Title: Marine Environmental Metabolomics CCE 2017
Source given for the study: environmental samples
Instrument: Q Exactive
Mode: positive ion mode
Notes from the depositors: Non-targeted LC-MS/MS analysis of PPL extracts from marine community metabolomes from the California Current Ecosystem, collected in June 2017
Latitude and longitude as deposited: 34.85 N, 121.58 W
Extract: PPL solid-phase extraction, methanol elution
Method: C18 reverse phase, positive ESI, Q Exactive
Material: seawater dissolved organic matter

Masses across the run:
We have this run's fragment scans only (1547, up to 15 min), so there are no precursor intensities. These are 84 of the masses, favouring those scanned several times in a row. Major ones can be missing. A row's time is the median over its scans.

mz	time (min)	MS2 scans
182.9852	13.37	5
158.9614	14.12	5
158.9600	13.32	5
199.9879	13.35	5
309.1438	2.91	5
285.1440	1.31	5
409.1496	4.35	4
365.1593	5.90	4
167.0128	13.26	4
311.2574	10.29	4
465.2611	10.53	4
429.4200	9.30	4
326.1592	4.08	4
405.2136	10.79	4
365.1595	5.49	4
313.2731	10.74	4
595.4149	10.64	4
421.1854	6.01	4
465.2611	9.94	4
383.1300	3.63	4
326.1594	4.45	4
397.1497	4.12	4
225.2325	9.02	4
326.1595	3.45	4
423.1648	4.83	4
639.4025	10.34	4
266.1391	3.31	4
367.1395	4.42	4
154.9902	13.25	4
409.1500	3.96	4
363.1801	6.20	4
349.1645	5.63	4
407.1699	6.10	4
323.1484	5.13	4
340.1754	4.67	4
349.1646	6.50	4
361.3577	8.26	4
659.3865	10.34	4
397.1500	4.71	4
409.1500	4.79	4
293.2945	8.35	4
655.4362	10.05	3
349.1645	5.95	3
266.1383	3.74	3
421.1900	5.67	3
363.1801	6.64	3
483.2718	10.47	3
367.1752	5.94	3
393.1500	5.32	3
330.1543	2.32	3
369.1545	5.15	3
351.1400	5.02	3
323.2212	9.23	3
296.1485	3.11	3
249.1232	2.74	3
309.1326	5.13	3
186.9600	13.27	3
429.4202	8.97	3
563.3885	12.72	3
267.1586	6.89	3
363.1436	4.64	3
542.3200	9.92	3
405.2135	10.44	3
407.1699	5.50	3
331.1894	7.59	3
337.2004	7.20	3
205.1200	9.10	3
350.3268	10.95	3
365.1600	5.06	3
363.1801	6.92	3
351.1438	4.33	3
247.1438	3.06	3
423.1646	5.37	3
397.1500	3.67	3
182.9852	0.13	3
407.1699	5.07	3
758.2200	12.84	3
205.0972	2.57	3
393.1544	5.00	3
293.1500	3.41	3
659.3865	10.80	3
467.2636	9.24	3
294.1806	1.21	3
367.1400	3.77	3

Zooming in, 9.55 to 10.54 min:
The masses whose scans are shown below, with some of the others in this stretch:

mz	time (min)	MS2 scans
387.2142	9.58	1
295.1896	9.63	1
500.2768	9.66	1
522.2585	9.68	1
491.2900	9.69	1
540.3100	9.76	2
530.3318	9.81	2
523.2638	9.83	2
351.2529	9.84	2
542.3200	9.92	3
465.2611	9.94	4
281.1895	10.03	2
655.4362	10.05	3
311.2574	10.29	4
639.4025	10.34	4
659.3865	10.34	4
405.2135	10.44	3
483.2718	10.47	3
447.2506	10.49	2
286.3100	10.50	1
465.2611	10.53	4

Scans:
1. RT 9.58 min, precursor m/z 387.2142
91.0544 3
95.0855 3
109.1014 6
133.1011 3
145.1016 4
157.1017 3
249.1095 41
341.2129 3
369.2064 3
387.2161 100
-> C21H32NaO5+; most likely C21H32O5 as [M+Na]+. No structure assigned.
Peak assignments:
  91.0544 C7H7+
  95.0855 C7H11+
  109.1014 C8H13+
  157.1017 C12H13+
  249.1095 C12H18NaO4+
  387.2161 precursor

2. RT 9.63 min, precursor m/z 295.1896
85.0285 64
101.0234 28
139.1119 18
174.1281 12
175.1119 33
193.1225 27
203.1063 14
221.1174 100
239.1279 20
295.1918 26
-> C17H27O4+; most likely C17H26O4 as [M+H]+. No structure assigned.
Peak assignments:
  85.0285 C4H5O2+
  101.0234 C4H5O3+
  139.1119 C9H15O+
  175.1119 C12H15O+
  193.1225 C12H17O2+
  221.1174 C13H17O3+ (loss of C4H10O)
  239.1279 C13H19O4+ (loss of C4H8)
  295.1918 precursor

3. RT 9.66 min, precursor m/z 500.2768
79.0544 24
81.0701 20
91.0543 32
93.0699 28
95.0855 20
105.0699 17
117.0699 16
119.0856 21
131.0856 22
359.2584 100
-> [M+H]+ of LPE 20:5, C25H42NO7P (rule-based lipid annotation).
Peak assignments:
  79.0544 C6H7+
  81.0701 C6H9+
  91.0543 C7H7+
  93.0699 C7H9+
  95.0855 C7H11+
  105.0699 C8H9+
  117.0699 C9H9+
  119.0856 C9H11+
  131.0856 C10H11+
  359.2584 C23H35O3+

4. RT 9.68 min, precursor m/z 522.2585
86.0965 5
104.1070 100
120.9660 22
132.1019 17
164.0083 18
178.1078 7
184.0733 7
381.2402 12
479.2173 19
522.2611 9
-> Appears at about the same time as scan 3, and together they fit one molecule, C25H42NO7P, as [M+H]+ there and [M+Na]+ here. So this ion is probably C25H42NNaO7P+.
Peak assignments:
  86.0965 C5H12N+
  104.1070 C5H14NO+
  132.1019 C6H14NO2+
  164.0083 C2H8NNaO4P+
  178.1078 C7H16NO4+
  479.2173 C23H37NaO7P+ (loss of C2H5N)
  522.2611 precursor

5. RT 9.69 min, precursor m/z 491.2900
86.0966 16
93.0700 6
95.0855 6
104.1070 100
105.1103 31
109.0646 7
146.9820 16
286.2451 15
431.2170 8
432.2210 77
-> Low-mass fragments fit 104.1070 C5H14NO+, 95.0855 C7H11+, 93.0700 C7H9+, 86.0966 C5H12N+. Often a marker: 104.1070 (choline); isomers are possible. No confident formula. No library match.

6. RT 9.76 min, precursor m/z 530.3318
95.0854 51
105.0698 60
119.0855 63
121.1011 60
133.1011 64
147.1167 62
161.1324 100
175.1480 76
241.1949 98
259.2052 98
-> C27H48NO9+; most likely C27H44O9 as [M+NH4]+. No structure assigned.
Peak assignments:
  95.0854 C7H11+
  105.0698 C8H9+
  119.0855 C9H11+
  121.1011 C9H13+
  147.1167 C11H15+
  161.1324 C12H17+
  175.1480 C13H19+
  241.1949 C18H25+
  259.2052 C18H27O+

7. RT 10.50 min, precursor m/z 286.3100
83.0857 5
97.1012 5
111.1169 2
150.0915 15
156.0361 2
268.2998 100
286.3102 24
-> Tentatively 1-aminooctadecan-4-ol, CCCCCCCCCCCCCCC(O)CCCN or a related isomer (C18H39NO, [M+H]+).
Peak assignments:
  83.0857 C6H11+
  97.1012 C7H13+
  268.2998 C18H38N+ (loss of H2O)
  286.3102 precursor

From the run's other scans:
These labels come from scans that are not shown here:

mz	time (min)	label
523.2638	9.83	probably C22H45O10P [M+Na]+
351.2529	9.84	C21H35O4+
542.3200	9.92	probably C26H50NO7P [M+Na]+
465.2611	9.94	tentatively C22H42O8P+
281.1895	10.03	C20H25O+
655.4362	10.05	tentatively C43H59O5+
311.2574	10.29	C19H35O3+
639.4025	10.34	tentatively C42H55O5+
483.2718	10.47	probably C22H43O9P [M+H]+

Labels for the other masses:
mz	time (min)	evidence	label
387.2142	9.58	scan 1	probably C21H32O5 [M+Na]+
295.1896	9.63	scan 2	probably C17H26O4 [M+H]+
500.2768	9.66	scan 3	LPE 20:5, C25H42NO7P [M+H]+
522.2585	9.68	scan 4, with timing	probably [M+Na]+ of the molecule that gives 500.2768 (LPE 20:5)
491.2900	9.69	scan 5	unassigned
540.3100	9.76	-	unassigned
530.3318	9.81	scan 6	probably C27H44O9 [M+NH4]+
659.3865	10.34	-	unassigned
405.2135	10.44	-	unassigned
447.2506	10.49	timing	probably [M+H-2H2O]+ of the molecule that gives 483.2718 (C22H43O9P)
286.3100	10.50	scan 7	tentatively 1-aminooctadecan-4-ol or an isomer, C18H39NO [M+H]+
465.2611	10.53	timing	probably [M+H-H2O]+ of the molecule that gives 483.2718 (C22H43O9P)

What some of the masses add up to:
- At 9.66 min, 2 masses probably come from one molecule, LPE 20:5 (C25H42NO7P): 500.2768 [M+H]+ and 522.2585 [M+Na]+.
- At 10.47 min, 3 masses probably come from one molecule, C22H43O9P: 483.2718 [M+H]+, 465.2611 [M+H-H2O]+ and 447.2506 [M+H-2H2O]+.